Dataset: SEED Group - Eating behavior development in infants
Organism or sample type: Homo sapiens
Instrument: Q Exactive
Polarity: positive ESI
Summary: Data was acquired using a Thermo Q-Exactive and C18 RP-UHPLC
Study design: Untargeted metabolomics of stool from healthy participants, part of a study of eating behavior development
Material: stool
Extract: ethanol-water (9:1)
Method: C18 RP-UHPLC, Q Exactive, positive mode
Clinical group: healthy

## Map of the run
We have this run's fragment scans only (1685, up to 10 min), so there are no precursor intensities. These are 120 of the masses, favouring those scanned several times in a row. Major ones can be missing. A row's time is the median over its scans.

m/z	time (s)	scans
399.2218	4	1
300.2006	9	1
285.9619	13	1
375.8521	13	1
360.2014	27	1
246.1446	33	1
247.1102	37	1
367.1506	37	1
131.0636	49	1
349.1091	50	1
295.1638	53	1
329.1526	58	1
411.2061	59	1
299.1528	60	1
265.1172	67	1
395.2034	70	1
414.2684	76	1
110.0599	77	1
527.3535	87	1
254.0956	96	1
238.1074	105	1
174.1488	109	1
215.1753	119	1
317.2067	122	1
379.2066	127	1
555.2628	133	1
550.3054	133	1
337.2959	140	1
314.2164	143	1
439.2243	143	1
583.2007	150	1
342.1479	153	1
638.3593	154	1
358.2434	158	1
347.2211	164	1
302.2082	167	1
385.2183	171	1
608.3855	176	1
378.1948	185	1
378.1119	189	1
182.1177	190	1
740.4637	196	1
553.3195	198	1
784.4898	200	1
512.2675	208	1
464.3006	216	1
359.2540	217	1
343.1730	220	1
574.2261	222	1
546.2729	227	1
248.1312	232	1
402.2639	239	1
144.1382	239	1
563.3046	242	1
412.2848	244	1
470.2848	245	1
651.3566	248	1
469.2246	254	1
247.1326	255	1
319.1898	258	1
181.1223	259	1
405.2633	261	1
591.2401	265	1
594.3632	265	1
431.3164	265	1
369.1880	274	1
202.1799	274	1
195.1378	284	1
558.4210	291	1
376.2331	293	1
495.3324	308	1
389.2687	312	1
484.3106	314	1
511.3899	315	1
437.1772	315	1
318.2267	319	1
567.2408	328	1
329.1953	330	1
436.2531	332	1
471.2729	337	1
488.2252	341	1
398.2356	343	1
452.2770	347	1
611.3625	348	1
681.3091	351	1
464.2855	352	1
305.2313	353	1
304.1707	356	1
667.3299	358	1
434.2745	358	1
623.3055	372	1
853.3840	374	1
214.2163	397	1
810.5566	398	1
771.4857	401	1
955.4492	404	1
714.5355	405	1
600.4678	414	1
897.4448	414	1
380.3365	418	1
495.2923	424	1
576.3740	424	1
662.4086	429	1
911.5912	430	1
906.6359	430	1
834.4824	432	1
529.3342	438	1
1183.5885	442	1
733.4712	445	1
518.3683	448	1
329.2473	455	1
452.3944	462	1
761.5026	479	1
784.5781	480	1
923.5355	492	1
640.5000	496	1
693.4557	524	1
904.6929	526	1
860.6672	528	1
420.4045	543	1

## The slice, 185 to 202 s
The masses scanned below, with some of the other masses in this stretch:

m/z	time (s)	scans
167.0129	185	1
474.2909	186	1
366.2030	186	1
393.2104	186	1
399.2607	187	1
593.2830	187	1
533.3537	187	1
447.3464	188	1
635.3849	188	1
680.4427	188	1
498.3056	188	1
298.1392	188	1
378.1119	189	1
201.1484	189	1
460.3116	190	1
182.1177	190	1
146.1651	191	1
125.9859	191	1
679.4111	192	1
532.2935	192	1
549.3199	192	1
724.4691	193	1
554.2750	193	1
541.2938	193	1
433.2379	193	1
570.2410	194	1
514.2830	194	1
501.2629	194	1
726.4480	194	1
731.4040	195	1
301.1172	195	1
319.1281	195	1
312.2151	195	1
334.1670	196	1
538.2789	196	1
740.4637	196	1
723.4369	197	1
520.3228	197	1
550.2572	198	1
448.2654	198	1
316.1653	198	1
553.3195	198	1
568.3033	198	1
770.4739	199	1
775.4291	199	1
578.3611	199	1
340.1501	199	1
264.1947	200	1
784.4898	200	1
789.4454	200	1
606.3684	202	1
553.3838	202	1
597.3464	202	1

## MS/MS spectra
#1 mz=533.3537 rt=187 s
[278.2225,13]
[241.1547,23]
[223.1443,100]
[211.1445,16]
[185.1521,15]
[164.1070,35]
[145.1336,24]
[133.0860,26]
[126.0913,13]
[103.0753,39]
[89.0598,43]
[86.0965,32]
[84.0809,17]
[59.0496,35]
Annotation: By mass alone: 164.1070 C10H14NO+, 145.1336 C7H17N2O+, 126.0913 C7H12NO+, 103.0753 C5H11O2+, 89.0598 C4H9O2+, 86.0965 C5H12N+, 84.0809 C5H10N+, 59.0496 C3H7O+. Possible markers: 89.0598 (polyethylene glycol unit), 86.0965 (leucine or isoleucine immonium), 84.0809 (lysine or pipecolate immonium). Candidate ion formulas, none certain: C25H49N4O8+, score 0.16.

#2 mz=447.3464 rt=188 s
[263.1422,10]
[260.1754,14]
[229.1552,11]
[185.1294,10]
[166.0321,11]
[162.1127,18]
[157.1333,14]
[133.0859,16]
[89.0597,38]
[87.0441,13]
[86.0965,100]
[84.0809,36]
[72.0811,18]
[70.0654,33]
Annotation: By mass alone: 162.1127 C7H16NO3+, 157.1333 C8H17N2O+, 89.0597 C4H9O2+, 87.0441 C4H7O2+, 86.0965 C5H12N+, 84.0809 C5H10N+, 72.0811 C4H10N+, 70.0654 C4H8N+. Possible markers: 89.0597 (polyethylene glycol unit), 86.0965 (leucine or isoleucine immonium), 84.0809 (lysine or pipecolate immonium).

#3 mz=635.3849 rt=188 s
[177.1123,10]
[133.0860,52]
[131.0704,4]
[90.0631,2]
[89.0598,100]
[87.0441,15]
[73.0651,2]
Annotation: Likely HO-PEG14-OH, OCCOCCOCCOCCOCCOCCOCCOCCOCCOCCOCCOCCOCCOCCO (C28H58O15, [M+H]+).
Peak assignments: 177.1123 C8H17O4+ (piece *CCOCCOCCOCCO); 131.0704 C6H11O3+; 89.0598 C4H9O2+ (piece *CCOCCO); 87.0441 C4H7O2+
Structure candidates for C28H58O15 [M+H]+, most likely first: HO-PEG14-OH, OCCOCCOCCOCCOCCOCCOCCOCCOCCOCCOCCOCCOCCOCCO 0.83; something else 0.17

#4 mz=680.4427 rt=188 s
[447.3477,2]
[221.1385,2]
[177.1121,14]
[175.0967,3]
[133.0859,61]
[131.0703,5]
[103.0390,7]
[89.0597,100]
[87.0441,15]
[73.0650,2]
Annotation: Likely formula C30H62O15 ([M+NH4]+, ion C30H66NO15+). Class: Organooxygen compounds.
Peak assignments: 177.1121 C8H17O4+; 131.0703 C6H11O3+; 103.0390 C4H7O3+; 89.0597 C4H9O2+; 87.0441 C4H7O2+
Structure candidates for C30H62O15 [M+NH4]+, most likely first: CCOCCOCCOCCOCCOCCOCCOCCOCCOCCOCCOCCOCCOCCOCCO 0.43; OCCOCCOCCOCCOCCOCCOCCCCOCCOCCOCCOCCOCCOCCOCCO 0.17; something else 0.40

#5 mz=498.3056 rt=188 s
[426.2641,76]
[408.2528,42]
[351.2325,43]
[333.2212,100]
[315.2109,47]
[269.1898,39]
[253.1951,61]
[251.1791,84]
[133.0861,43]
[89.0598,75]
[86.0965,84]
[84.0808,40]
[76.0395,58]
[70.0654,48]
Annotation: Tentative composition C26H44NO8+.
Peak assignments: 426.2641 C26H36NO4+; 408.2528 C26H34NO3+; 351.2325 C24H31O2+; 333.2212 C24H29O+; 269.1898 C19H25O+; 253.1951 C19H25+; 251.1791 C19H23+; 89.0598 C4H9O2+; 86.0965 C5H12N+; 84.0808 C5H10N+; 76.0395 C2H6NO2+; 70.0654 C4H8N+

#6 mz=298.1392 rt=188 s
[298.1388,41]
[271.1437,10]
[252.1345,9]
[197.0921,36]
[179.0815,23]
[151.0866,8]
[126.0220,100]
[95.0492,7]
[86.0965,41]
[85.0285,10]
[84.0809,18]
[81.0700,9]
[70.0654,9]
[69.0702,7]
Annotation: Tentative composition C13H20N3O5+.
Peak assignments: 298.1388 precursor; 252.1345 C12H18N3O3+; 197.0921 C9H13N2O3+; 179.0815 C9H11N2O2+; 151.0866 C8H11N2O+; 95.0492 C6H7O+; 86.0965 C5H12N+; 85.0285 C4H5O2+; 84.0809 C5H10N+; 81.0700 C6H9+; 70.0654 C4H8N+; 69.0702 C5H9+

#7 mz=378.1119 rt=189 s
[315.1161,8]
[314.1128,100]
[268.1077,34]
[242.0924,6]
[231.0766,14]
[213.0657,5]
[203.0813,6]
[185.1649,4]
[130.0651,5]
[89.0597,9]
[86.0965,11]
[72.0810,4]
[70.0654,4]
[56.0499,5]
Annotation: Candidate ion formulas, none certain: C17H20N3O5S+, score 0.65. Top candidate: [M+H]+ of C17H19N3O5S. If C17H20N3O5S+: assigned product ions: 314.1128 C16H16N3O4+, 268.1077 C15H14N3O2+, 242.0924 C13H12N3O2+, 231.0766 C12H11N2O3+, 213.0657 C12H9N2O2+, 203.0813 C11H11N2O2+, 130.0651 C9H8N+, 86.0965 C5H12N+, 72.0810 C4H10N+, 70.0654 C4H8N+, 56.0499 C3H6N+.

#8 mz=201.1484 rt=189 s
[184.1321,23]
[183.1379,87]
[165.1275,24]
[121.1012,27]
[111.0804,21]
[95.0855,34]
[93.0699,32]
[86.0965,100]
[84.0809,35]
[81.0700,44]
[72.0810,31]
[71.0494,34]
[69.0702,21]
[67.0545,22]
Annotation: Losses from the precursor: H2O to 183.1379, 2 H2O to 165.1275. By mass alone: 111.0804 C7H11O+, 95.0855 C7H11+, 81.0700 C6H9+, 71.0494 C4H7O+, 69.0702 C5H9+, 67.0545 C5H7+.

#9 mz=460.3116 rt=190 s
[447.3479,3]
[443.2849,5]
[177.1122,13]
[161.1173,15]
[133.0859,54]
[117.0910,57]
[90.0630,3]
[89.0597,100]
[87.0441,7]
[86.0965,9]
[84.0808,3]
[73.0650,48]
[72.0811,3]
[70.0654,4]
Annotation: Likely PEG-10EO, CCOCCOCCOCCOCCOCCOCCOCCOCCOCCO (C20H42O10, [M+NH4]+). Class: Organooxygen compounds.
Peak assignments: 443.2849 C20H43O10+; 177.1122 C8H17O4+; 161.1173 C8H17O3+ (piece *CCOCCOCCOCC); 117.0910 C6H13O2+ (piece *CCOCCOCC); 89.0597 C4H9O2+; 87.0441 C4H7O2+; 73.0650 C4H9O+ (piece *CCOCC)
Structure candidates for C20H42O10 [M+NH4]+, most likely first: PEG-10EO, CCOCCOCCOCCOCCOCCOCCOCCOCCOCCO 0.74; something else 0.26

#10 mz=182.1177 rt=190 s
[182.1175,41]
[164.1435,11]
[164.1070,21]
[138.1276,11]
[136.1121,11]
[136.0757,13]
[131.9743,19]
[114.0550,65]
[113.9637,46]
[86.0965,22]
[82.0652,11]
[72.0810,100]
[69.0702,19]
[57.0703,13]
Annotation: Ion formula C10H16NO2+; adduct and structure open. This scan alone may not settle the call.
Peak assignments: 182.1175 precursor; 164.1070 C10H14NO+; 138.1276 C9H16N+; 136.1121 C9H14N+; 136.0757 C8H10NO+; 114.0550 C5H8NO2+; 86.0965 C5H12N+; 82.0652 C5H8N+; 72.0810 C4H10N+; 69.0702 C5H9+; 57.0703 C4H9+

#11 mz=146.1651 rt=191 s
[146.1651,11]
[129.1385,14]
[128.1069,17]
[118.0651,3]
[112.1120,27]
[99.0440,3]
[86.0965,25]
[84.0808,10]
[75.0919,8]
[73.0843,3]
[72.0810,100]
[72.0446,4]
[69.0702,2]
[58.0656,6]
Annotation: Likely spermidine, NCCCCNCCCN (C7H19N3, [M+H]+). Class: Organonitrogen compounds.
Peak assignments: 146.1651 precursor; 129.1385 C7H17N2+; 86.0965 C5H12N+; 75.0919 C3H11N2+; 72.0810 C4H10N+ (piece *CCCCN); 58.0656 C3H8N+
Structure candidates for C7H19N3 [M+H]+, most likely first: spermidine, NCCCCNCCCN 0.80; something else 0.20

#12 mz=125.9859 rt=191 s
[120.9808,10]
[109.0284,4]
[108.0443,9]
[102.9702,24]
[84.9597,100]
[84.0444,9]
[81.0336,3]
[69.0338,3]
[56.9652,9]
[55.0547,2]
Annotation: Probably not a sample metabolite as such: calcium adduct ion, CaC3H4NO2+.

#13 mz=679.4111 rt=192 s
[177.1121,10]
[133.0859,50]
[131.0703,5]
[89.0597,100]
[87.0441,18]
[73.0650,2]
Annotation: Likely HO-PEG15-OH, OCCOCCOCCOCCOCCOCCOCCOCCOCCOCCOCCOCCOCCOCCOCCO (C30H62O16, [M+H]+).
Peak assignments: 177.1121 C8H17O4+ (piece *CCOCCOCCOCCO); 131.0703 C6H11O3+; 89.0597 C4H9O2+ (piece *CCOCCO); 87.0441 C4H7O2+
Structure candidates for C30H62O16 [M+H]+, most likely first: HO-PEG15-OH, OCCOCCOCCOCCOCCOCCOCCOCCOCCOCCOCCOCCOCCOCCOCCO 0.86; something else 0.14

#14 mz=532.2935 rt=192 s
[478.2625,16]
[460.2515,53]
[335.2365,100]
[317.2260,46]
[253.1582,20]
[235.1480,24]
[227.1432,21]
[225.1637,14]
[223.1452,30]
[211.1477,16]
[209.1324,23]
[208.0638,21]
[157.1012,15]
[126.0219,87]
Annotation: Likely formula C26H45NO8S ([M+H]+, ion C26H46NO8S+).
Peak assignments: 478.2625 C26H40NO5S+; 460.2515 C26H38NO4S+; 335.2365 C24H31O+; 317.2260 C24H29+; 253.1582 C18H21O+; 235.1480 C18H19+; 227.1432 C16H19O+; 225.1637 C17H21+; 211.1477 C16H19+; 209.1324 C16H17+; 208.0638 C7H14NO4S+; 157.1012 C12H13+; 126.0219 C2H8NO3S+
Structure candidates for C26H45NO8S [M+H]+, most likely first: CC(CCC(=O)NCCS(=O)(=O)O)C1CCC2C3C(O)CC4C(O)C(O)CCC4(C)C3CC(O)C12C 0.09; CC(CCC(=O)NCCS(=O)(=O)O)C1CCC2(O)C3C(O)CC4CC(O)CC(O)C4(C)C3CCC12C 0.05; CC(CC(O)C(=O)NCCS(=O)(=O)O)C1CC(O)C2C3C(O)CC4CC(O)CCC4(C)C3CCC12C 0.05; CC(CCC(=O)NCCS(=O)(=O)O)C1CCC2C3C(O)C(O)C4CC(O)CCC4(C)C3CC(O)C12C (in silico) 0.03; something else 0.78

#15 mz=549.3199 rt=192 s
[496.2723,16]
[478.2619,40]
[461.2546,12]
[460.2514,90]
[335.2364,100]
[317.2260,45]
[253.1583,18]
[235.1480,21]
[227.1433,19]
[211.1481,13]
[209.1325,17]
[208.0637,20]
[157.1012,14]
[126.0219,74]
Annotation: Elutes with scan 14, and together they fit one molecule, C26H45NO8S, as [M+H]+ there and [M+NH4]+ here. So this ion is probably C26H49N2O8S+.
Peak assignments: 496.2723 C26H42NO6S+; 478.2619 C26H40NO5S+; 460.2514 C26H38NO4S+; 317.2260 C16H33N2O2S+; 227.1433 C16H19O+; 211.1481 C16H19+; 208.0637 C7H14NO4S+; 157.1012 C12H13+; 126.0219 C2H8NO3S+

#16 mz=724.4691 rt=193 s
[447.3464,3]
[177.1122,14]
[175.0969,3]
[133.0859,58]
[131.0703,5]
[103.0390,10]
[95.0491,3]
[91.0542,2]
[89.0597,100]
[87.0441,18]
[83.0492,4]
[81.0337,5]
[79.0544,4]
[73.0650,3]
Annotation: Tentative composition C32H70NO16+.
Peak assignments: 177.1122 C8H17O4+; 131.0703 C6H11O3+; 103.0390 C4H7O3+; 89.0597 C4H9O2+; 87.0441 C4H7O2+; 83.0492 C5H7O+; 81.0337 C5H5O+; 79.0544 C6H7+
Structure candidates for C32H66O16 [M+NH4]+, most likely first: OCCOCCOCCOCCOCCOCCOCCOCCCCOCCOCCOCCOCCOCCOCCOCCO (in silico) 0.08; CCOCCOCCOCCOCCOCCOCCOCCOCCOCCOCCOCCOCCOCCOCCOCCO 0.07; something else 0.85

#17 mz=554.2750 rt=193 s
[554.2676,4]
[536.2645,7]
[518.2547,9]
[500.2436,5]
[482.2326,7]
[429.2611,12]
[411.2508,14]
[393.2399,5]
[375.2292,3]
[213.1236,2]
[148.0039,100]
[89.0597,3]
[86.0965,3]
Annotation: Elutes with scan 14, and the two masses fit one molecule, C26H45NO8S, as [M+H]+ there and [M+Na]+ here. So this ion is probably C26H45NNaO8S+.
Peak assignments: 536.2645 C26H43NNaO7S+; 429.2611 C24H38NaO5+
Structure candidates for C26H45NO8S [M+Na]+, most likely first: CC(CCC(=O)NCCS(=O)(=O)O)C1CCC2C3C(O)C(O)C4CC(O)CCC4(C)C3CC(O)C12C (in silico) 0.08; CC(CCC(=O)NCCS(=O)(=O)O)C1CCC2C3C(O)CC4C(O)C(O)CCC4(C)C3CC(O)C12C 0.04; something else 0.88

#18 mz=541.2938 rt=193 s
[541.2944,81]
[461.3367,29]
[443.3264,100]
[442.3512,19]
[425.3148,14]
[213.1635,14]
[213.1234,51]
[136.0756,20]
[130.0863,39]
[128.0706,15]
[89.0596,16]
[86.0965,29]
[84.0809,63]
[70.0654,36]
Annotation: Losses from the precursor: SO3 to 461.3367. Candidate ion formulas, none certain: C27H45N2O7S+, score 0.73. If C27H45N2O7S+: assigned ions: 461.3367 C27H45N2O4+, 443.3264 C27H43N2O3+, 213.1635 C16H21+, 213.1234 C10H17N2O3+, 136.0756 C8H10NO+, 130.0863 C6H12NO2+, 128.0706 C6H10NO2+, 86.0965 C5H12N+, 84.0809 C5H10N+, 70.0654 C4H8N+.

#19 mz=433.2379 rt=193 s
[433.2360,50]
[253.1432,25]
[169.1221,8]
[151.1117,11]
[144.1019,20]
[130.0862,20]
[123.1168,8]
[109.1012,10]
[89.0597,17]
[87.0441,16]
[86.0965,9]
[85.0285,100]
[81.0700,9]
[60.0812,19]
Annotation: Likely formula C20H36N2O6S ([M+H]+, ion C20H37N2O6S+).
Peak assignments: 433.2360 precursor; 253.1432 C14H21O4+; 169.1221 C10H17O2+; 151.1117 C10H15O+; 144.1019 C7H14NO2+; 130.0862 C6H12NO2+; 123.1168 C9H15+; 109.1012 C8H13+; 89.0597 C4H9O2+; 87.0441 C4H7O2+; 86.0965 C5H12N+; 85.0285 C4H5O2+; 81.0700 C6H9+; 60.0812 C3H10N+
Structure candidates for C20H36N2O6S [M+H]+, most likely first: CCCCCC=CC(CC(=O)OC(CC(=O)[O-])C[N+](C)(C)C)SCC(N)C(=O)O (in silico) 0.14; CCCCCC=CC(CC(=O)OC(CCC(=O)[O-])[N+](C)(C)C)SCC(N)C(=O)O (in silico) 0.03; something else 0.83

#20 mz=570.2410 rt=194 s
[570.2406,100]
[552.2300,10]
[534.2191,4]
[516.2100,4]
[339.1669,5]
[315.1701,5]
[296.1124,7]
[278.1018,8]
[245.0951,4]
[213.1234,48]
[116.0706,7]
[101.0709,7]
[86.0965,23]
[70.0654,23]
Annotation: Losses from the precursor: H2O to 552.2300. By mass alone: 116.0706 C5H10NO2+, 101.0709 C4H9N2O+, 86.0965 C5H12N+, 70.0654 C4H8N+. Possible markers: 86.0965 (leucine or isoleucine immonium), 70.0654 (proline immonium). Candidate ion formulas, none certain: C25H40N5O6S2+, score 0.23.

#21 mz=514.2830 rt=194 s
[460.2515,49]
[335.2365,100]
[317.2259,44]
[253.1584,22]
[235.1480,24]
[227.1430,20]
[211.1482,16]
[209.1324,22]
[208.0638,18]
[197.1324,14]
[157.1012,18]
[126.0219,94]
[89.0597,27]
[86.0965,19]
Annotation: Comes out with scan 14, and together they fit one molecule, C26H45NO8S, as [M+H]+ there and [M+H-H2O]+ here. From this scan alone: Tentatively 7-oxo-taurodeoxycholate, CC(CCC(=O)NCCS(=O)(=O)O)C1CCC2C3C(=O)CC4CC(O)CCC4(C)C3CC(O)C12C (C26H43NO7S, [M+H]+). Class: Steroids and steroid derivatives.
Peak assignments: 460.2515 C26H38NO4S+; 335.2365 C24H31O+; 317.2259 C24H29+; 253.1584 C18H21O+; 235.1480 C18H19+; 227.1430 C16H19O+; 211.1482 C16H19+; 209.1324 C16H17+; 208.0638 C7H14NO4S+; 197.1324 C15H17+; 157.1012 C12H13+; 126.0219 C2H8NO3S+; 86.0965 C5H12N+
Structure candidates for C26H43NO7S [M+H]+, most likely first: 7-oxo-taurodeoxycholate, CC(CCC(=O)NCCS(=O)(=O)O)C1CCC2C3C(=O)CC4CC(O)CCC4(C)C3CC(O)C12C 0.53; something else 0.47

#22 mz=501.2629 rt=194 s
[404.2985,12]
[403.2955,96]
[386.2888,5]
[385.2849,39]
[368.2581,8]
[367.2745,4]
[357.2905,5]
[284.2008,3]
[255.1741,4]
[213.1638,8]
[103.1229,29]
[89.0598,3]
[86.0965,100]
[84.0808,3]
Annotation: By mass alone: 103.1229 C5H15N2+, 86.0965 C5H12N+. Possible markers: 86.0965 (leucine or isoleucine immonium).

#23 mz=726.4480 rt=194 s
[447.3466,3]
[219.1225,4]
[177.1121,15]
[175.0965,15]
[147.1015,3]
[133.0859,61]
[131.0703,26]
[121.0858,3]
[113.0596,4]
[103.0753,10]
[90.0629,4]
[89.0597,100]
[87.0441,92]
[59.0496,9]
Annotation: Likely formula C31H64O17 ([M+NH4]+, ion C31H68NO17+).
Peak assignments: 219.1225 C10H19O5+; 177.1121 C8H17O4+; 175.0965 C8H15O4+; 131.0703 C6H11O3+; 113.0596 C6H9O2+; 103.0753 C5H11O2+; 89.0597 C4H9O2+; 87.0441 C4H7O2+; 59.0496 C3H7O+

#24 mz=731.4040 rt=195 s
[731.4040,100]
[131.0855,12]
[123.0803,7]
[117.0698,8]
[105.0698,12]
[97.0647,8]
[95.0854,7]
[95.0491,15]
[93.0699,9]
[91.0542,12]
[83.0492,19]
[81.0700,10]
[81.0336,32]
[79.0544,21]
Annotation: Appears at about the same time as scan 23, and together they fit one molecule, C31H64O17, as [M+NH4]+ there and [M+Na]+ here. Going by this scan only: By mass alone: 131.0855 C10H11+, 123.0803 C8H11O+, 117.0698 C9H9+, 105.0698 C8H9+, 97.0647 C6H9O+, 95.0854 C7H11+, 95.0491 C6H7O+, 93.0699 C7H9+, 91.0542 C7H7+, 83.0492 C5H7O+, 81.0700 C6H9+, 81.0336 C5H5O+, 79.0544 C6H7+. Possible markers: 91.0542 (benzyl or tropylium).

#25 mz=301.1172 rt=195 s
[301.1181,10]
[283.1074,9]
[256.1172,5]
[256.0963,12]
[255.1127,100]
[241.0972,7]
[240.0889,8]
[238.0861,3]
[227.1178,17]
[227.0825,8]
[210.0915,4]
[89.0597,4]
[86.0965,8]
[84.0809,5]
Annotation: Likely formula C16H16N2O4 ([M+H]+, ion C16H17N2O4+).
Peak assignments: 301.1181 precursor; 283.1074 C16H15N2O3+; 256.0963 C15H14NO3+; 255.1127 C15H15N2O2+; 241.0972 C14H13N2O2+; 227.1178 C14H15N2O+; 210.0915 C14H12NO+; 84.0809 C5H10N+

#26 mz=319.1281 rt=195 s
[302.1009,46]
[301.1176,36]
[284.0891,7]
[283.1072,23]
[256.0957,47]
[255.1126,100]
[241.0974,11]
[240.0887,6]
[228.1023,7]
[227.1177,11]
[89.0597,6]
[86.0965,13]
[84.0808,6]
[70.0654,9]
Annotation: Likely formula C16H18N2O5 ([M+H]+, ion C16H19N2O5+).
Peak assignments: 302.1009 C16H16NO5+; 301.1176 C16H17N2O4+; 283.1072 C16H15N2O3+; 256.0957 C15H14NO3+; 255.1126 C15H15N2O2+; 241.0974 C14H13N2O2+; 228.1023 C14H14NO2+; 227.1177 C14H15N2O+; 89.0597 C4H9O2+; 86.0965 C5H12N+; 84.0808 C5H10N+; 70.0654 C4H8N+
Structure candidates for C16H18N2O5 [M+H]+, most likely first: C=CC1=C(C)C(=O)NC1=CC1(O)NC(=O)C(CCC(=O)O)=C1C 0.16; C=CC1=C(C)C(=O)NC1(O)C=C1NC(=O)C(CCC(=O)O)=C1C 0.15; C=CC1=C(C)C(O)(C=C2NC(=O)C(CCC(=O)O)=C2C)NC1=O 0.12; C=CC1=C(C)C(=CC2(O)NC(=O)C(CCC(=O)O)=C2C)NC1=O 0.12; something else 0.45

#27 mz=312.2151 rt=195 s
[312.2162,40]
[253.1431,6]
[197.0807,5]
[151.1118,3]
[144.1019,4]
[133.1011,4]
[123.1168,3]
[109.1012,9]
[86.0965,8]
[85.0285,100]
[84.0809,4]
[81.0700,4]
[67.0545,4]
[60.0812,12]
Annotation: [M+H]+ of CAR 10:2, C17H29NO4 (rule-based lipid annotation).
Peak assignments: 312.2162 precursor; 253.1431 C14H21O4+; 197.0807 C10H13O4+; 109.1012 C8H13+; 86.0965 C5H12N+; 85.0285 C4H5O2+; 84.0809 C5H10N+; 81.0700 C6H9+; 60.0812 C3H10N+

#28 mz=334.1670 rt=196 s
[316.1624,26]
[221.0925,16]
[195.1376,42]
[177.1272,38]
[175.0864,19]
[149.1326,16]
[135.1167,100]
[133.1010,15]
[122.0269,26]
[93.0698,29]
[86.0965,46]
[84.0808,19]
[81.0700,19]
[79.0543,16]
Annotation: Tentative composition C15H28NO5S+.
Peak assignments: 195.1376 C12H19O2+; 177.1272 C12H17O+; 149.1326 C11H17+; 135.1167 C10H15+; 122.0269 C3H8NO2S+; 93.0698 C7H9+; 86.0965 C5H12N+; 84.0808 C5H10N+; 81.0700 C6H9+; 79.0543 C6H7+

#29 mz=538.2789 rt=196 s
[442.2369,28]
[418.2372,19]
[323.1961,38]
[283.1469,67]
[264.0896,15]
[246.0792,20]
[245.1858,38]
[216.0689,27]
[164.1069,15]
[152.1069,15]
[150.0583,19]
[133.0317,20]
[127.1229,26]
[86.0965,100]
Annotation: By mass alone: 164.1069 C10H14NO+, 152.1069 C9H14NO+, 127.1229 C7H15N2+, 86.0965 C5H12N+. Possible markers: 86.0965 (leucine or isoleucine immonium).

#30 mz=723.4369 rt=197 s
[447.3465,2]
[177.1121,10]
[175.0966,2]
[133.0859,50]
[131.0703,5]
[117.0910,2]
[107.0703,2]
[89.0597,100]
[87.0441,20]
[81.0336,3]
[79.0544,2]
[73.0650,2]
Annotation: C32H66O17, seen as [M+H]+; assigned to HO-PEG16-OH, OCCOCCOCCOCCOCCOCCOCCOCCOCCOCCOCCOCCOCCOCCOCCOCCO.
Peak assignments: 177.1121 C8H17O4+ (piece *CCOCCOCCOCCO); 131.0703 C6H11O3+; 89.0597 C4H9O2+ (piece *CCOCCO); 87.0441 C4H7O2+
Structure candidates for C32H66O17 [M+H]+, most likely first: HO-PEG16-OH, OCCOCCOCCOCCOCCOCCOCCOCCOCCOCCOCCOCCOCCOCCOCCOCCO 0.95; something else 0.05

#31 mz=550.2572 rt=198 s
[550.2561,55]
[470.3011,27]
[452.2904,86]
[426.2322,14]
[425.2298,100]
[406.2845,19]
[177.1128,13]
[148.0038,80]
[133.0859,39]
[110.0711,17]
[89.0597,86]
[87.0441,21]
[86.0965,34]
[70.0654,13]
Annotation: Tentative composition C27H40N3O7S+.
Peak assignments: 550.2561 precursor; 470.3011 C27H40N3O4+; 452.2904 C27H38N3O3+; 406.2845 C26H36N3O+; 110.0711 C5H8N3+; 87.0441 C4H7O2+; 86.0965 C5H12N+; 70.0654 C4H8N+

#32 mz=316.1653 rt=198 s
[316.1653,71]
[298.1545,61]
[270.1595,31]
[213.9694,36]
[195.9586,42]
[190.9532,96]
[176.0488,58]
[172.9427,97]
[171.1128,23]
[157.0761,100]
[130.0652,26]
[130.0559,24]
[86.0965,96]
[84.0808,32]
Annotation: Likely formula C17H21N3O3 ([M+H]+, ion C17H22N3O3+).
Peak assignments: 316.1653 precursor; 298.1545 C17H20N3O2+; 270.1595 C16H20N3O+; 171.1128 C8H15N2O2+; 157.0761 C10H9N2+; 130.0652 C9H8N+; 86.0965 C5H12N+; 84.0808 C5H10N+
Structure candidates for C17H21N3O3 [M+H]+, most likely first: CC(C)CC1NC(=O)C2CC3(O)c4ccccc4NC3N2C1=O 0.45; something else 0.55

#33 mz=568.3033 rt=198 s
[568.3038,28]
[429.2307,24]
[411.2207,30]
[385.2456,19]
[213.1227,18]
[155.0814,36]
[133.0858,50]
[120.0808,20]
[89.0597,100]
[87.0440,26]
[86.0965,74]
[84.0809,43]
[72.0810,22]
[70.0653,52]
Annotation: By mass alone: 155.0814 C7H11N2O2+, 120.0808 C8H10N+, 89.0597 C4H9O2+, 87.0440 C4H7O2+, 86.0965 C5H12N+, 84.0809 C5H10N+, 72.0810 C4H10N+, 70.0653 C4H8N+. Possible markers: 120.0808 (phenylalanine immonium), 89.0597 (polyethylene glycol unit), 86.0965 (leucine or isoleucine immonium).

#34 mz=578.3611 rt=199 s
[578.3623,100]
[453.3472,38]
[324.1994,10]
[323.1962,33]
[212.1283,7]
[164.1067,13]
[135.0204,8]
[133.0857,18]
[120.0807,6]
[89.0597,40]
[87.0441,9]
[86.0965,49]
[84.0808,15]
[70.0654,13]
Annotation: By mass alone: 120.0807 C8H10N+, 89.0597 C4H9O2+, 87.0441 C4H7O2+, 86.0965 C5H12N+, 84.0808 C5H10N+, 70.0654 C4H8N+. Possible markers: 89.0597 (polyethylene glycol unit), 86.0965 (leucine or isoleucine immonium), 84.0808 (lysine or pipecolate immonium).

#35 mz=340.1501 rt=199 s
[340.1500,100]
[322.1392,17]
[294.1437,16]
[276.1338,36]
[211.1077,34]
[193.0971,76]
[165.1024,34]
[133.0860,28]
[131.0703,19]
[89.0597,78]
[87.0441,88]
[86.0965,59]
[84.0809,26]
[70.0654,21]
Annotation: Likely formula C15H21N3O6 ([M+H]+, ion C15H22N3O6+).
Peak assignments: 340.1500 precursor; 322.1392 C15H20N3O5+; 294.1437 C14H20N3O4+; 276.1338 C14H18N3O3+; 211.1077 C10H15N2O3+; 193.0971 C10H13N2O2+; 165.1024 C9H13N2O+; 131.0703 C6H11O3+; 89.0597 C4H9O2+; 87.0441 C4H7O2+; 86.0965 C5H12N+; 84.0809 C5H10N+; 70.0654 C4H8N+

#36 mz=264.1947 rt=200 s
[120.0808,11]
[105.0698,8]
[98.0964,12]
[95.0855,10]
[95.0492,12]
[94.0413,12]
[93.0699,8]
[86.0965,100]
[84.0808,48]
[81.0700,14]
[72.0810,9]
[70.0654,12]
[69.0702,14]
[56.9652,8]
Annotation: By mass alone: 120.0808 C8H10N+, 105.0698 C8H9+, 98.0964 C6H12N+, 95.0855 C7H11+, 95.0492 C6H7O+, 93.0699 C7H9+, 86.0965 C5H12N+, 84.0808 C5H10N+, 81.0700 C6H9+, 72.0810 C4H10N+, 70.0654 C4H8N+, 69.0702 C5H9+. Possible markers: 86.0965 (leucine or isoleucine immonium), 84.0808 (lysine or pipecolate immonium). Candidate ion formulas, none certain: C16H26NO2+, score 0.45.

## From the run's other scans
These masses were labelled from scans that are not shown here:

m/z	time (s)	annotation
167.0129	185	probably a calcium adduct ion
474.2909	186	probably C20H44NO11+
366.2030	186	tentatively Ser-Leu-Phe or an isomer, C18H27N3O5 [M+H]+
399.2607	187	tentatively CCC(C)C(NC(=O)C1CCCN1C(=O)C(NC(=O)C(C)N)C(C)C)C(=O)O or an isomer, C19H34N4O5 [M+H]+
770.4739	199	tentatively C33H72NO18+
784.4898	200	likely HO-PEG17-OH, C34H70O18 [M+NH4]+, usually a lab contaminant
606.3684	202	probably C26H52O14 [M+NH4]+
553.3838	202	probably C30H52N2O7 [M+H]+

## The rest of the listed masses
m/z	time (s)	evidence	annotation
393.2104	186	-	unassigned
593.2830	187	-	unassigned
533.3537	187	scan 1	unassigned
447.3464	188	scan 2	unassigned
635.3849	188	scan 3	likely HO-PEG14-OH, C28H58O15 [M+H]+, usually a lab contaminant
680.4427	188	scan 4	probably C30H62O15 [M+NH4]+, in a PEG-type series, so probably a contaminant
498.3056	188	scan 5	tentatively C26H44NO8+
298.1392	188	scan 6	tentatively C13H20N3O5+
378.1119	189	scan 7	unassigned
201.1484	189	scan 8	unassigned
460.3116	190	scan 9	likely PEG-10EO, C20H42O10 [M+NH4]+, usually a lab contaminant
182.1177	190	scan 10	probably C10H16NO2+
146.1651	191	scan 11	likely spermidine, C7H19N3 [M+H]+
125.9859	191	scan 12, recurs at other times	probably a calcium adduct ion (perhaps background, or a peak's tail)
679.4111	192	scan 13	likely HO-PEG15-OH, C30H62O16 [M+H]+, usually a lab contaminant
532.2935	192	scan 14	probably C26H45NO8S [M+H]+
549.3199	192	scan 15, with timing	probably [M+NH4]+ of the molecule that gives 532.2935 (C26H45NO8S)
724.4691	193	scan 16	tentatively C32H70NO16+, in a PEG-type series, so probably a contaminant
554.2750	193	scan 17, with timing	probably [M+Na]+ of the molecule that gives 532.2935 (C26H45NO8S)
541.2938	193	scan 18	unassigned
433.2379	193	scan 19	probably C20H36N2O6S [M+H]+
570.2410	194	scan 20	unassigned
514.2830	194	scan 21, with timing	tentatively 7-oxo-taurodeoxycholate, C26H43NO7S [M+H]+, though it may just be [M+H-H2O]+ of the molecule that gives 532.2935 (C26H45NO8S)
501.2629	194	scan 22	unassigned
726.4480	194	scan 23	probably C31H64O17 [M+NH4]+
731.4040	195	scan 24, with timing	probably [M+Na]+ of the molecule that gives 726.4480 (C31H64O17)
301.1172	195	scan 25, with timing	probably [M+H-H2O]+ of the molecule that gives 319.1281 (C16H18N2O5)
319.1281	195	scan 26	probably C16H18N2O5 [M+H]+
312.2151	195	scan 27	CAR 10:2, C17H29NO4 [M+H]+
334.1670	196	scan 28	tentatively C15H28NO5S+
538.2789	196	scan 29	unassigned
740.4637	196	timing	probably [M+NH4]+ of the molecule that gives 723.4369 (HO-PEG16-OH), usually a lab contaminant
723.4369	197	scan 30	HO-PEG16-OH, C32H66O17 [M+H]+, usually a lab contaminant
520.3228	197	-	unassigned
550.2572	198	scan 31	tentatively C27H40N3O7S+
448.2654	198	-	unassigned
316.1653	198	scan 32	probably C17H21N3O3 [M+H]+
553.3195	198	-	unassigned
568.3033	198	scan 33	unassigned
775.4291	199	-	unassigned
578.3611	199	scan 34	unassigned
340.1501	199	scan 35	probably C15H21N3O6 [M+H]+
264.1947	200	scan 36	unassigned
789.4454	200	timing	probably [M+Na]+ of the molecule that gives 784.4898 (likely HO-PEG17-OH), usually a lab contaminant
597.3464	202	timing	probably [M+2Na-H]+ of the molecule that gives 553.3838 (C30H52N2O7)

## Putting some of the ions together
- At 192 s, 3 masses probably come from one molecule, C26H45NO8S: 532.2935 [M+H]+, 554.2750 [M+Na]+ and 549.3199 [M+NH4]+.
- At 194 s, 2 masses probably come from one molecule, C31H64O17: 726.4480 [M+NH4]+ and 731.4040 [M+Na]+.
- At 195 s, 2 masses probably come from one molecule, C16H18N2O5: 319.1281 [M+H]+ and 301.1172 [M+H-H2O]+.
- At 197 s, 2 masses probably come from one molecule, HO-PEG16-OH (C32H66O17), usually a lab contaminant: 723.4369 [M+H]+ and 740.4637 [M+NH4]+.
- At 200 s, 2 masses probably come from one molecule, likely HO-PEG17-OH (C34H70O18), usually a lab contaminant: 784.4898 [M+NH4]+ and 789.4454 [M+Na]+.
- At 202 s, 2 masses probably come from one molecule, C30H52N2O7: 553.3838 [M+H]+ and 597.3464 [M+2Na-H]+.